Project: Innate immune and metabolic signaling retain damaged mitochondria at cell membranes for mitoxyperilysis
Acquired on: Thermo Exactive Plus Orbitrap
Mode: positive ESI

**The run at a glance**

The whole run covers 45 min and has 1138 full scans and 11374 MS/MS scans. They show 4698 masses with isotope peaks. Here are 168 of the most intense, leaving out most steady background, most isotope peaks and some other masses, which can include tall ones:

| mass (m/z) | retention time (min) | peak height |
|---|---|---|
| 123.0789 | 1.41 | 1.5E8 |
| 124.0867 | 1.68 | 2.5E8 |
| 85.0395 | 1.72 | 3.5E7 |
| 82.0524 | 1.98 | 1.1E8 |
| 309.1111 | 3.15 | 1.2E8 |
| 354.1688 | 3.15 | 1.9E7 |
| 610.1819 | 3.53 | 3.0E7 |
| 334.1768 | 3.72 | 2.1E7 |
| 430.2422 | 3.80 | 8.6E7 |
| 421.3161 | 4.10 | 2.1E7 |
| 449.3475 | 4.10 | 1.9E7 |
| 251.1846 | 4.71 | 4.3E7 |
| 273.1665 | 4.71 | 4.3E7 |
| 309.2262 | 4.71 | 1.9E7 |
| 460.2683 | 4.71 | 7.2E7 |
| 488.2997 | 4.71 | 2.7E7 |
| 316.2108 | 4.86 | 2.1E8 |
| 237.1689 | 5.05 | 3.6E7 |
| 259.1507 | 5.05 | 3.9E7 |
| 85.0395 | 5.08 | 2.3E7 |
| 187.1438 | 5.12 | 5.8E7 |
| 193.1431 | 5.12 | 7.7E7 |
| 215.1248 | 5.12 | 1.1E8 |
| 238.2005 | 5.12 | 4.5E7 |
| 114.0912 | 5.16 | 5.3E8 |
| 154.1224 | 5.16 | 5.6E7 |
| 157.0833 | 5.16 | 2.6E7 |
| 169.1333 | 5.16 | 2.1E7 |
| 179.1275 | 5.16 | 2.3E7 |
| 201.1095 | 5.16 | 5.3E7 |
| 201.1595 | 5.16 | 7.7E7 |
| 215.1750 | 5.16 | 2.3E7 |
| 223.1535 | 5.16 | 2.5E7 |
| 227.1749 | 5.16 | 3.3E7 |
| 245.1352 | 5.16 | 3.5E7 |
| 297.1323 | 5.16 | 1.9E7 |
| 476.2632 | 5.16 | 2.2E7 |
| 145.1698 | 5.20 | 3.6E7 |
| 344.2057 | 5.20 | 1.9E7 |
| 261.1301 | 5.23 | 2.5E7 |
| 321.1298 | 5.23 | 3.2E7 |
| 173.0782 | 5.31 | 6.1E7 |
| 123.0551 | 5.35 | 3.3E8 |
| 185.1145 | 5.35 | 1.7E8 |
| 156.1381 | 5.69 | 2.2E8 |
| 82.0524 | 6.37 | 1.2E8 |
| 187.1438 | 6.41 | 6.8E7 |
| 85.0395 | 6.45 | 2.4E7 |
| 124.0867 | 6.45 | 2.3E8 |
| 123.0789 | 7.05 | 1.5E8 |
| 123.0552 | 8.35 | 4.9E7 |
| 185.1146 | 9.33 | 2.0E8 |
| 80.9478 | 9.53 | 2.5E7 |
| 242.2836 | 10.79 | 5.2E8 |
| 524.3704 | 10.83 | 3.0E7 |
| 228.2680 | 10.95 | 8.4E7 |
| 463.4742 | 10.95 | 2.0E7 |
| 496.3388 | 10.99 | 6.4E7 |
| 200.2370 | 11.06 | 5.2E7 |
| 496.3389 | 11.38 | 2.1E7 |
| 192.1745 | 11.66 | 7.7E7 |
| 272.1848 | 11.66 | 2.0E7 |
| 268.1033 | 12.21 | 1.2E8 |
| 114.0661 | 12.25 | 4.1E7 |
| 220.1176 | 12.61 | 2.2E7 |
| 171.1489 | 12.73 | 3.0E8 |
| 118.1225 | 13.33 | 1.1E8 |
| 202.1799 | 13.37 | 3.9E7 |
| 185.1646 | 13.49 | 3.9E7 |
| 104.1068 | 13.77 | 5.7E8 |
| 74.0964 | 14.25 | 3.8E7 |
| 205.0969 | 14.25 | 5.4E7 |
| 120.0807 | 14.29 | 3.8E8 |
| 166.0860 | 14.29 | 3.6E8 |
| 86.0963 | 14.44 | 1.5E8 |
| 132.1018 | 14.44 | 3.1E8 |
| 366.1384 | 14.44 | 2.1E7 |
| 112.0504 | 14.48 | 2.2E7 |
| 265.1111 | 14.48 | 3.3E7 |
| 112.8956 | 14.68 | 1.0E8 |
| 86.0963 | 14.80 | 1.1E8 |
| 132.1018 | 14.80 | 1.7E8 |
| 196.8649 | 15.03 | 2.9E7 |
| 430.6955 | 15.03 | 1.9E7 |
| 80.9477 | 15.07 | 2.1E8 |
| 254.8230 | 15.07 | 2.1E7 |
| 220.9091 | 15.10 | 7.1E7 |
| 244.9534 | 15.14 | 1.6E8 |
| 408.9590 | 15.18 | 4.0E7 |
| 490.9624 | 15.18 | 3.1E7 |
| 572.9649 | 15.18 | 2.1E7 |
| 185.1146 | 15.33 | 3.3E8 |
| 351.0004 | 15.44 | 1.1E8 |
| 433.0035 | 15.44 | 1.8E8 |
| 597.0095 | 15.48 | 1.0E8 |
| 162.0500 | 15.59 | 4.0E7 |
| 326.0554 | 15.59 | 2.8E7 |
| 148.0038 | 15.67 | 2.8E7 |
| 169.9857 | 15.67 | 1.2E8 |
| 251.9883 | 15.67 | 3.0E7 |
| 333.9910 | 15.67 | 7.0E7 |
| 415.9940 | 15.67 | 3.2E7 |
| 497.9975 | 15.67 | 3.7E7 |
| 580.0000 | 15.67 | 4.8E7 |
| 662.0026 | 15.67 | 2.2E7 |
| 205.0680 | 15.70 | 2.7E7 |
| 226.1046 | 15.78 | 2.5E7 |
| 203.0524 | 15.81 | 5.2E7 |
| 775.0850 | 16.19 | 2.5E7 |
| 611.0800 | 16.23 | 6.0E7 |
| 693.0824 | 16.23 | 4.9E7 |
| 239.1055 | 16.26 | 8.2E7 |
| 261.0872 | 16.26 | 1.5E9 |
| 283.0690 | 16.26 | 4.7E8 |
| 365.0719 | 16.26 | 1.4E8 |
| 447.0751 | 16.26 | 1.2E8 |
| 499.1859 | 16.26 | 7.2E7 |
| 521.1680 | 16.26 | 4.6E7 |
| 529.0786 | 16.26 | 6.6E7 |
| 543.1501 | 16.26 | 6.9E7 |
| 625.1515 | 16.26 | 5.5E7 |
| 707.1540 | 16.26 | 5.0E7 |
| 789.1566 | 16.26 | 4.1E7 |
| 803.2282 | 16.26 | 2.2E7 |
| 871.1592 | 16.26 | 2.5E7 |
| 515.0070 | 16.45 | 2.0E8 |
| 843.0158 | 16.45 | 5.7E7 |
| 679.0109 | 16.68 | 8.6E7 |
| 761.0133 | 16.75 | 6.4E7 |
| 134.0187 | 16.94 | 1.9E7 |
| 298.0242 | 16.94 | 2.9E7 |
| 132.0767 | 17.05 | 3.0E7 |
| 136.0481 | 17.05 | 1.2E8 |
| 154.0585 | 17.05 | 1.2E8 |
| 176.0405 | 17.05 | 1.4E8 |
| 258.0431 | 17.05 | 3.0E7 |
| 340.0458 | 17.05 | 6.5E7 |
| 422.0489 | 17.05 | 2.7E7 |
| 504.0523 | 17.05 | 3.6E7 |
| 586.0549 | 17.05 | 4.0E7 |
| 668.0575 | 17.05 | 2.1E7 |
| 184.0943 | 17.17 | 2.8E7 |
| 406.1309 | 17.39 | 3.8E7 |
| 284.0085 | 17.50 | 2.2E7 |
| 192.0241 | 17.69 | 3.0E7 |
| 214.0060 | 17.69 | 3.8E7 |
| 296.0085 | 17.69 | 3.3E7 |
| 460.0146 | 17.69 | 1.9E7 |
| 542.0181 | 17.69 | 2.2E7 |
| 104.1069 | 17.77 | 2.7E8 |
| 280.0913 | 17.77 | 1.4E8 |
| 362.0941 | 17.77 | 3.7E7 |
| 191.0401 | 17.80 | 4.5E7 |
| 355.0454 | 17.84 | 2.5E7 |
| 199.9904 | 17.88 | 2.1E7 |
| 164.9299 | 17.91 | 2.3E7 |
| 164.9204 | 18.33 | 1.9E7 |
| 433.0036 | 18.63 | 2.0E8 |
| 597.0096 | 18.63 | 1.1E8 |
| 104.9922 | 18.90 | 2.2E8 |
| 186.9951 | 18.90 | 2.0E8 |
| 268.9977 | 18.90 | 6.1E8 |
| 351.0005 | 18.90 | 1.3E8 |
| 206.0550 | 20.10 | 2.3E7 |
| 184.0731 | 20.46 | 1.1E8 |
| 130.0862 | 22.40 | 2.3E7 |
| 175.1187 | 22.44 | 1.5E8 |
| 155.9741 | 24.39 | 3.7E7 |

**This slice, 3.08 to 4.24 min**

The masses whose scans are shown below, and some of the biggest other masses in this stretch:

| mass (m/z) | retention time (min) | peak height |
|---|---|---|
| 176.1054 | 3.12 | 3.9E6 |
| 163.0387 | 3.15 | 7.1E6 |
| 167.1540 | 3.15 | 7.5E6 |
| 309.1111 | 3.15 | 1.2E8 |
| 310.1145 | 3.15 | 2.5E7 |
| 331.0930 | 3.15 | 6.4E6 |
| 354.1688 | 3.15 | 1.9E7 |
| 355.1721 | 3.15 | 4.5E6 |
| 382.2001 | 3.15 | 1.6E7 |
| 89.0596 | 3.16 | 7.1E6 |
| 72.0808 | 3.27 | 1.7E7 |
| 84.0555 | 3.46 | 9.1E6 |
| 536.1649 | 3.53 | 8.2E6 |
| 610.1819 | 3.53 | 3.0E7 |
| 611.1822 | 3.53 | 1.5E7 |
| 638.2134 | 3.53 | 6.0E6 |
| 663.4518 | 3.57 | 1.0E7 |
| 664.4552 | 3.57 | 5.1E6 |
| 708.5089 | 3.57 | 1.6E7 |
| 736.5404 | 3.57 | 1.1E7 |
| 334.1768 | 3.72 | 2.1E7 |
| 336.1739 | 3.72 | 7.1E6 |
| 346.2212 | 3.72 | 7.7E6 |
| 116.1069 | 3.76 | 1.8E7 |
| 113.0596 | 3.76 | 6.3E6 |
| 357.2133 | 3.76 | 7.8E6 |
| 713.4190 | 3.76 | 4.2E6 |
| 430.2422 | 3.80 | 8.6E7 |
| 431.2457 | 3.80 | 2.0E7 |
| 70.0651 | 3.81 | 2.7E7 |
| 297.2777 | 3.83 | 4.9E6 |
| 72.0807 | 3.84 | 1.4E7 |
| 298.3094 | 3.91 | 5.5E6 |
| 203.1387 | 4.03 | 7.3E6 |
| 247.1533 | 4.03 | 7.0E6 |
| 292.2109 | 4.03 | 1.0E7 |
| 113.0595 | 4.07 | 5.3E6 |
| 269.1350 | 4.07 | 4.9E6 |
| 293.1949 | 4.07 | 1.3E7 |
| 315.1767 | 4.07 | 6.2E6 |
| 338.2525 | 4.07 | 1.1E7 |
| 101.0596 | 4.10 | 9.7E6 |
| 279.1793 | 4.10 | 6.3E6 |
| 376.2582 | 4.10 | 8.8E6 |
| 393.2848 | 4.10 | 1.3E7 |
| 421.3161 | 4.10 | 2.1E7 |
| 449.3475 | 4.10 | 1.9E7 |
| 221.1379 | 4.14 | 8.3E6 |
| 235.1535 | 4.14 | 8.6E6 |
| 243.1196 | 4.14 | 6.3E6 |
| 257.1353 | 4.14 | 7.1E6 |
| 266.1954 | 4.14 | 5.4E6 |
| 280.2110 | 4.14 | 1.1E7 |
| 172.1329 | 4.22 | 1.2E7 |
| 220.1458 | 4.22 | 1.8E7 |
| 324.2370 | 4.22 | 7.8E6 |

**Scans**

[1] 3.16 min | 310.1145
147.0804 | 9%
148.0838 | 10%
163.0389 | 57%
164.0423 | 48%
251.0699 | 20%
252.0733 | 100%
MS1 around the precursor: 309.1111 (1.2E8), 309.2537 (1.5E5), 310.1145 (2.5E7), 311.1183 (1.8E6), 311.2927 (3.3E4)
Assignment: Composition C19H17O4+; not identified further. What was isolated is the M+1 isotope of that ion.

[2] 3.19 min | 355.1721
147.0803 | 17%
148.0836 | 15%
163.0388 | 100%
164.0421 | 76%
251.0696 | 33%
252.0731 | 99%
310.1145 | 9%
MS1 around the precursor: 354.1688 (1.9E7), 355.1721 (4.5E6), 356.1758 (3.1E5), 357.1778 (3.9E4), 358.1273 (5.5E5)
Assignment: Best ion formula, uncertain: C21H24NO4+. What was isolated is the M+1 isotope of that ion.

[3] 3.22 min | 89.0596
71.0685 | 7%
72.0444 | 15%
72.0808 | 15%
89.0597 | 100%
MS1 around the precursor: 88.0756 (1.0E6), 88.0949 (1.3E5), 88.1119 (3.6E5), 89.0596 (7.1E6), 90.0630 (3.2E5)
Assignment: Best ion formula, uncertain: C4H9O2+. This ion alone may not settle the call.

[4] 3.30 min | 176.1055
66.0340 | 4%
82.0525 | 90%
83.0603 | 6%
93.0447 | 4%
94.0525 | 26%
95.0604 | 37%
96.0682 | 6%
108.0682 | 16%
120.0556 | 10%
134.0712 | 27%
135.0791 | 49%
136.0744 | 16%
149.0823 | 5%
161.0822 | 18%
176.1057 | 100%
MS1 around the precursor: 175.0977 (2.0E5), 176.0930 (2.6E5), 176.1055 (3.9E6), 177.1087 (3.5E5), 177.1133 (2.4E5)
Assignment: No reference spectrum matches. No formula scored well. Low-mass fragments fit 161.0822 C8H9N4+, 149.0823 C7H9N4+, 134.0712 C7H8N3+, 120.0556 C6H6N3+.

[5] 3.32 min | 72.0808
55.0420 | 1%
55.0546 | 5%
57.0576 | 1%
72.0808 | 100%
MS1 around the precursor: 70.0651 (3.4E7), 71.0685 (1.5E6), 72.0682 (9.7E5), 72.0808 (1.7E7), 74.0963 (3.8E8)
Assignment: Composition C4H10N+; not identified further.
Peak formulas, by exact mass: 72.0808: C4H10N+ precursor | 55.0546: C4H7+ (NH3 lost)

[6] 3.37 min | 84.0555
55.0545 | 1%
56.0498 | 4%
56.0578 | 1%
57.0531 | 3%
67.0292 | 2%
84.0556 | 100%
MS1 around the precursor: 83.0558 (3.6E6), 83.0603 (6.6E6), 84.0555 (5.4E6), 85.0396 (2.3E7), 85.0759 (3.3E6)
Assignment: Ion C3H6N3+, likely [M+H]+ of C3H5N3; structure open.

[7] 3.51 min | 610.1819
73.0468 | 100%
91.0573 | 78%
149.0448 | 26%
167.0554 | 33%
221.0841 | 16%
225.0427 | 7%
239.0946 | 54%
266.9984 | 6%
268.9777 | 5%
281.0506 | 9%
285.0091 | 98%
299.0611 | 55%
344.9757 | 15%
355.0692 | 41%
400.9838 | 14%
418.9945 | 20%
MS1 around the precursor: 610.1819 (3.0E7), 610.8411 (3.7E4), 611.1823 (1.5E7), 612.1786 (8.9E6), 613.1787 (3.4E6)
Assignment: Reads as siloxane background ion.

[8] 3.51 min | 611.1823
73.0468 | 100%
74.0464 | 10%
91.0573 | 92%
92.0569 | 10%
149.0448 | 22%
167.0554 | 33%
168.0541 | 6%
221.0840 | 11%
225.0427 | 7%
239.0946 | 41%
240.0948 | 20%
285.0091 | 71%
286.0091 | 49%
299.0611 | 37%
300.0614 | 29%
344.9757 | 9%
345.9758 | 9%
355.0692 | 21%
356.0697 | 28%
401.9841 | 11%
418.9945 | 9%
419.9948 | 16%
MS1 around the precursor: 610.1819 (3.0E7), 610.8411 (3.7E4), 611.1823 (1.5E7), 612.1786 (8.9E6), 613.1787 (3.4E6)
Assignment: Reads as siloxane background ion.

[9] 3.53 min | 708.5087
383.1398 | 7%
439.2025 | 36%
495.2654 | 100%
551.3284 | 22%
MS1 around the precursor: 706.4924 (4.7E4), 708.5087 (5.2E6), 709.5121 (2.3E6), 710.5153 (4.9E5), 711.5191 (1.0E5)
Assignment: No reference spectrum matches. Formula candidates: C46H66N3O3+, score 0.16.

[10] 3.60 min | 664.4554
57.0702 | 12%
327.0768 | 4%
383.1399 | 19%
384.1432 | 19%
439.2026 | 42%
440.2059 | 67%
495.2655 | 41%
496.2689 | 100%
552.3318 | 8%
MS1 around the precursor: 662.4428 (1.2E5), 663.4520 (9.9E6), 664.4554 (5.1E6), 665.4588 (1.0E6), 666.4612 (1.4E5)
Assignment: Composition C42H64O4P+; not identified further. What was isolated is the M+1 isotope of that ion.

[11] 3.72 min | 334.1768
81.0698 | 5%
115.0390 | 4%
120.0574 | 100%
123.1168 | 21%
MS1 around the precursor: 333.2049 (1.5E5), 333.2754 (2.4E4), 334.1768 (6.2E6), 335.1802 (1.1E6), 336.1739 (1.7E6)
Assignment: Ion C16H29ClNO4+, likely [M+H]+ of C16H28ClNO4; structure open.
Peak formulas, by exact mass: 123.1168: C9H15+ | 120.0574: C5H11ClN+ | 115.0390: C5H7O3+ | 81.0698: C6H9+
Structure candidates for C16H28ClNO4 [M+H]+, most likely first: CC1(C)CC(OC(=O)CCCC(=O)O)CC(C)(C)N1CCCl (in silico) 0.14 | other 0.86

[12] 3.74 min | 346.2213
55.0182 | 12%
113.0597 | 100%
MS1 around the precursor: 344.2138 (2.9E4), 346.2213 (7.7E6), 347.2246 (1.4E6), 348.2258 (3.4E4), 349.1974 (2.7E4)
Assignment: Best ion formula, uncertain: C17H32NO6+.
Peak formulas, by exact mass: 113.0597: C6H9O2+ | 55.0182: C3H3O+

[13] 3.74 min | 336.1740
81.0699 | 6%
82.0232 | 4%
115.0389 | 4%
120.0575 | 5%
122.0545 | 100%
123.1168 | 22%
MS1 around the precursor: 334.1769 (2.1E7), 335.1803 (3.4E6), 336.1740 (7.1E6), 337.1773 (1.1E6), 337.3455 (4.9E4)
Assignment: Best ion formula, uncertain: C16H29ClNO4+. What was isolated is the M+2 isotope of that ion.

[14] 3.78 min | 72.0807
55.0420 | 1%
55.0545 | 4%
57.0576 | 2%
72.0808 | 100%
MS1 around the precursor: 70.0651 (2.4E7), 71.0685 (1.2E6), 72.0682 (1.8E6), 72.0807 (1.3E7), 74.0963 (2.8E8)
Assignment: Ion C4H10N+, likely [M+H]+ of C4H9N; structure open.
Peak formulas, by exact mass: 72.0808: C4H10N+ precursor | 55.0545: C4H7+ (NH3 lost)
Structure candidates for C4H9N [M+H]+, most likely first: Pyrrolidine, C1CCNC1 0.11 | butan-1-imine, CCCC=N 0.03 | other 0.86

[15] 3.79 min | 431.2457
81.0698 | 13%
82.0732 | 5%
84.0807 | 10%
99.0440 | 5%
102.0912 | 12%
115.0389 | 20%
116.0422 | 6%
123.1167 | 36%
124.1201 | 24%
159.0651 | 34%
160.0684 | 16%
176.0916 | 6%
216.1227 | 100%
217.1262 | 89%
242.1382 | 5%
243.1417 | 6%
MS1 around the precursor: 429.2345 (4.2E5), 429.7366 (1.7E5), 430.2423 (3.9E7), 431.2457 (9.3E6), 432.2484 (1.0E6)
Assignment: Composition C21H36NO8+; not identified further. What was isolated is the M+1 isotope of that ion.

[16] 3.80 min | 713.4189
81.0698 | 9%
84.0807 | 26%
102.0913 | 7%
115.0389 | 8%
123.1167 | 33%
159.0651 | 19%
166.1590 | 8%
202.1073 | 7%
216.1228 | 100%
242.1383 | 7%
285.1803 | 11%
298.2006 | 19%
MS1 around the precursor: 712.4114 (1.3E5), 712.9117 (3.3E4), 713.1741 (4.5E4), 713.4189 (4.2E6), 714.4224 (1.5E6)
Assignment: Best ion formula, uncertain: C36H61N2O12+.
Peak formulas, by exact mass: 298.2006: C16H28NO4+ | 285.1803: C14H25N2O4+ | 242.1383: C12H20NO4+ | 216.1228: C10H18NO4+ | 202.1073: C9H16NO4+ | 166.1590: C11H20N+ | 159.0651: C7H11O4+ | 123.1167: C9H15+ | 115.0389: C5H7O3+ | 102.0913: C5H12NO+ | 84.0807: C5H10N+ | 81.0698: C6H9+

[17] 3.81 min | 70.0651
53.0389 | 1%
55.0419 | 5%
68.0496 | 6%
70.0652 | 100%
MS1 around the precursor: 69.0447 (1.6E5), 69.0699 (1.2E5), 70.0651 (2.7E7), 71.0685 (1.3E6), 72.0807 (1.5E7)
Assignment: Composition C4H8N+; not identified further.
Peak formulas, by exact mass: 70.0652: C4H8N+ precursor | 53.0389: C4H5+ (NH3 lost)

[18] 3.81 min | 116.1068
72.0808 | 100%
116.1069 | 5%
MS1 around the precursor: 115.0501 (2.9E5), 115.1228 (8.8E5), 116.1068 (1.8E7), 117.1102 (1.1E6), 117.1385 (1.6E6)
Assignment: Composition C6H14NO+; not identified further.
Peak formulas, by exact mass: 116.1069: C6H14NO+ precursor | 72.0808: C4H10N+ (C2H4O lost)

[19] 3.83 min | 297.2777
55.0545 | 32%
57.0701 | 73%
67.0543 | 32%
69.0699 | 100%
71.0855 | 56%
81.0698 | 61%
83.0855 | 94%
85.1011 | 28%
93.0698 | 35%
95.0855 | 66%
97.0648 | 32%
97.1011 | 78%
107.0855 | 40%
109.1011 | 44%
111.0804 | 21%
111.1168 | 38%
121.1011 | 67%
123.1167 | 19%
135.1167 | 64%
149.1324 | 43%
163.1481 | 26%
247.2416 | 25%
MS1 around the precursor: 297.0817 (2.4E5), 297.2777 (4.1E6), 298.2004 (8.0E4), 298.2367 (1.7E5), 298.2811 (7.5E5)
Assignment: Tentatively the lipid FA 18:1 methyl ester (C19H36O2, [M+H]+).
Peak formulas, by exact mass: 247.2416: C18H31+ | 163.1481: C12H19+ | 149.1324: C11H17+ | 135.1167: C10H15+ | 123.1167: C9H15+ (C10H22O2 lost) | 121.1011: C9H13+ | 111.1168: C8H15+ (C11H22O2 lost) | 111.0804: C7H11O+ (C12H26O lost) | 109.1011: C8H13+ (C11H24O2 lost) | 107.0855: C8H11+ | 97.1011: C7H13+ | 97.0648: C6H9O+ | 95.0855: C7H11+ | 93.0698: C7H9+ | 85.1011: C6H13+ | 83.0855: C6H11+ | 81.0698: C6H9+ | 71.0855: C5H11+ | 69.0699: C5H9+ | 67.0543: C5H7+ | 57.0701: C4H9+ | 55.0545: C4H7+

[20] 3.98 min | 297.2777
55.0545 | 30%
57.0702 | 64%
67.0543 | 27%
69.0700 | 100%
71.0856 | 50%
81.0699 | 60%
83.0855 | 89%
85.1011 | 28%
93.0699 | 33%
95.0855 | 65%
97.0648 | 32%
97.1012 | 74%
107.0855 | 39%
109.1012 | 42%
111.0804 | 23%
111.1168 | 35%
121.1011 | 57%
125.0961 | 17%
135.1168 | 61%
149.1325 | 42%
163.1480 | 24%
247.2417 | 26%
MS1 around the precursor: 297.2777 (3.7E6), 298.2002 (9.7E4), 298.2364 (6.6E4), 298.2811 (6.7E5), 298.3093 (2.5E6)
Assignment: Tentatively the lipid FA 18:1 methyl ester (C19H36O2, [M+H]+).
Peak formulas, by exact mass: 247.2417: C18H31+ | 163.1480: C12H19+ | 149.1325: C11H17+ | 135.1168: C10H15+ | 125.0961: C8H13O+ (C11H24O lost) | 121.1011: C9H13+ | 111.1168: C8H15+ (C11H22O2 lost) | 111.0804: C7H11O+ (C12H26O lost) | 109.1012: C8H13+ (C11H24O2 lost) | 107.0855: C8H11+ | 97.1012: C7H13+ | 97.0648: C6H9O+ | 95.0855: C7H11+ | 93.0699: C7H9+ | 85.1011: C6H13+ | 83.0855: C6H11+ | 81.0699: C6H9+ | 71.0856: C5H11+ | 69.0700: C5H9+ | 67.0543: C5H7+ | 57.0702: C4H9+ | 55.0545: C4H7+

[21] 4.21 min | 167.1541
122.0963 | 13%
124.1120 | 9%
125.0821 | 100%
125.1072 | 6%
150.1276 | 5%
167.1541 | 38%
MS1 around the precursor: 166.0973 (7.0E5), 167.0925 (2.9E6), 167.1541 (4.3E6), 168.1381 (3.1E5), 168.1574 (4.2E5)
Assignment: Best ion formula, uncertain: C10H19N2+. Much of the strong signal is not assigned to this ion.

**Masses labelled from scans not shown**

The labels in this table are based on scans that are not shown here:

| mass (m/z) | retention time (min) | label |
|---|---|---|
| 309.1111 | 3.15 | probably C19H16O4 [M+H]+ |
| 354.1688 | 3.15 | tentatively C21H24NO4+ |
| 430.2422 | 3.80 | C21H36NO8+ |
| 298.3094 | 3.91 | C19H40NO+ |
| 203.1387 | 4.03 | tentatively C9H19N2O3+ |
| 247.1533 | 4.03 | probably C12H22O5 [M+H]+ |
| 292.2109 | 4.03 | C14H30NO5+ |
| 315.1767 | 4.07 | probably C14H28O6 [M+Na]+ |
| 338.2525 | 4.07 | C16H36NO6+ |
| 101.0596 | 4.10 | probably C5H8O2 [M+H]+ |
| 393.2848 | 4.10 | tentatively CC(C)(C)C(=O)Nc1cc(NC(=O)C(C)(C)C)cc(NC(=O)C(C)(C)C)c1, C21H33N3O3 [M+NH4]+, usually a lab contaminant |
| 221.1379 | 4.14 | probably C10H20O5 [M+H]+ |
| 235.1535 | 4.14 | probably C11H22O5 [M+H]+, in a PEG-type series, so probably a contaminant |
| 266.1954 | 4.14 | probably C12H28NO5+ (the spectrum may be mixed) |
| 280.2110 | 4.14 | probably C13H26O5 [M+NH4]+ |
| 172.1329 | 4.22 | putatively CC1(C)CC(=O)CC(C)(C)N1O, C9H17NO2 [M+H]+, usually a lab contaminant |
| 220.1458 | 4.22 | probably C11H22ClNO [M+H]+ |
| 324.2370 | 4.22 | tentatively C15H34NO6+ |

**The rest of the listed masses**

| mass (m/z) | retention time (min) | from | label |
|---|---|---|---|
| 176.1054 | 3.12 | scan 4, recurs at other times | no label (perhaps background, or a peak's tail) |
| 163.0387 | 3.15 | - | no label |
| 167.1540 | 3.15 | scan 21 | tentatively C10H19N2+ (the spectrum may be mixed) |
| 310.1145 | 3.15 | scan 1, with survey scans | probably an isotope peak of 309.1111 |
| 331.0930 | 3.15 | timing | probably [M+Na]+ of the molecule that gives 309.1111 (C19H16O4) |
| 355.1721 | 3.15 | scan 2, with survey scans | probably an isotope peak of 354.1688 |
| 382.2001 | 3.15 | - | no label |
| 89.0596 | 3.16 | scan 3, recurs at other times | tentatively C4H9O2+ (perhaps background, or a peak's tail) |
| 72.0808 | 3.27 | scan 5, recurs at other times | C4H10N+ (perhaps background, or a peak's tail) |
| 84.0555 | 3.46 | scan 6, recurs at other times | probably C3H5N3 [M+H]+ (perhaps background, or a peak's tail) |
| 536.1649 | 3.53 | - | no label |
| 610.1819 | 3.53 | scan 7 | probably a siloxane background ion |
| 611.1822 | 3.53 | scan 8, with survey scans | probably an isotope peak of 610.1819 |
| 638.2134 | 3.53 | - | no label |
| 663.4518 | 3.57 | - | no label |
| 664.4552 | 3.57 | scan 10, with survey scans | probably an isotope peak of 663.4518 |
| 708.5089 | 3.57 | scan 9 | no label |
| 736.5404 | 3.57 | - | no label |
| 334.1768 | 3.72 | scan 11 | probably C16H28ClNO4 [M+H]+ |
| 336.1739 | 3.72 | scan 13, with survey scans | probably an isotope peak of 334.1768 |
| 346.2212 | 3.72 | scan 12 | tentatively C17H32NO6+ |
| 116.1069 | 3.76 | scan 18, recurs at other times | C6H14NO+ (perhaps background, or a peak's tail) |
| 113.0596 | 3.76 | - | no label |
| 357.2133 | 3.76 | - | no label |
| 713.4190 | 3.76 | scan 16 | tentatively C36H61N2O12+ |
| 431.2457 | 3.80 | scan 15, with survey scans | probably an isotope peak of 430.2422 |
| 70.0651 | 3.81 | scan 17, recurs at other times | C4H8N+ (perhaps background, or a peak's tail) |
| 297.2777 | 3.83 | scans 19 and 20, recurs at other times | tentatively FA 18:1 methyl ester, C19H36O2 [M+H]+ (perhaps background, or a peak's tail) |
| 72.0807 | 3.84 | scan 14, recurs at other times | probably C4H9N [M+H]+ (perhaps background, or a peak's tail) |
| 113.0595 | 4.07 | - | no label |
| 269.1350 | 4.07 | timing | probably [M+Na]+ of the molecule that gives 247.1533 (C12H22O5) |
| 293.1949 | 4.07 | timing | probably [M+H]+ of the molecule that gives 315.1767 (C14H28O6) |
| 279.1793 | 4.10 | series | likely an ethoxylated polymer, one of a series 44.026 Da apart in neutral mass |
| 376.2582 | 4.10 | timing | probably [M+H]+ of the molecule that gives 393.2848 (C21H33N3O3), usually a lab contaminant |
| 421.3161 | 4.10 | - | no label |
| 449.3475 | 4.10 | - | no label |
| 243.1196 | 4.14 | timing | probably [M+Na]+ of the molecule that gives 221.1379 (C10H20O5) |
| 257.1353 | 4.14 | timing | probably [M+Na]+ of the molecule that gives 235.1535 (C11H22O5), in a PEG-type series, so probably a contaminant |

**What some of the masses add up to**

- At 3.15 min, 2 masses probably come from one molecule, C19H16O4: 309.1111 [M+H]+ and 331.0930 [M+Na]+.
- At 4.03 min, 2 masses probably come from one molecule, C12H22O5: 247.1533 [M+H]+ and 269.1350 [M+Na]+.
- At 4.07 min, 2 masses probably come from one molecule, C14H28O6: 315.1767 [M+Na]+ and 293.1949 [M+H]+.
- At 4.10 min, 2 masses probably come from one molecule, tentatively CC(C)(C)C(=O)Nc1cc(NC(=O)C(C)(C)C)cc(NC(=O)C(C)(C)C)c1 (C21H33N3O3), usually a lab contaminant: 393.2848 [M+NH4]+ and 376.2582 [M+H]+.
- At 4.14 min, 2 masses probably come from one molecule, C11H22O5, in a PEG-type series, so probably a contaminant: 235.1535 [M+H]+ and 257.1353 [M+Na]+.
- At 4.14 min, 2 masses probably come from one molecule, C10H20O5: 221.1379 [M+H]+ and 243.1196 [M+Na]+.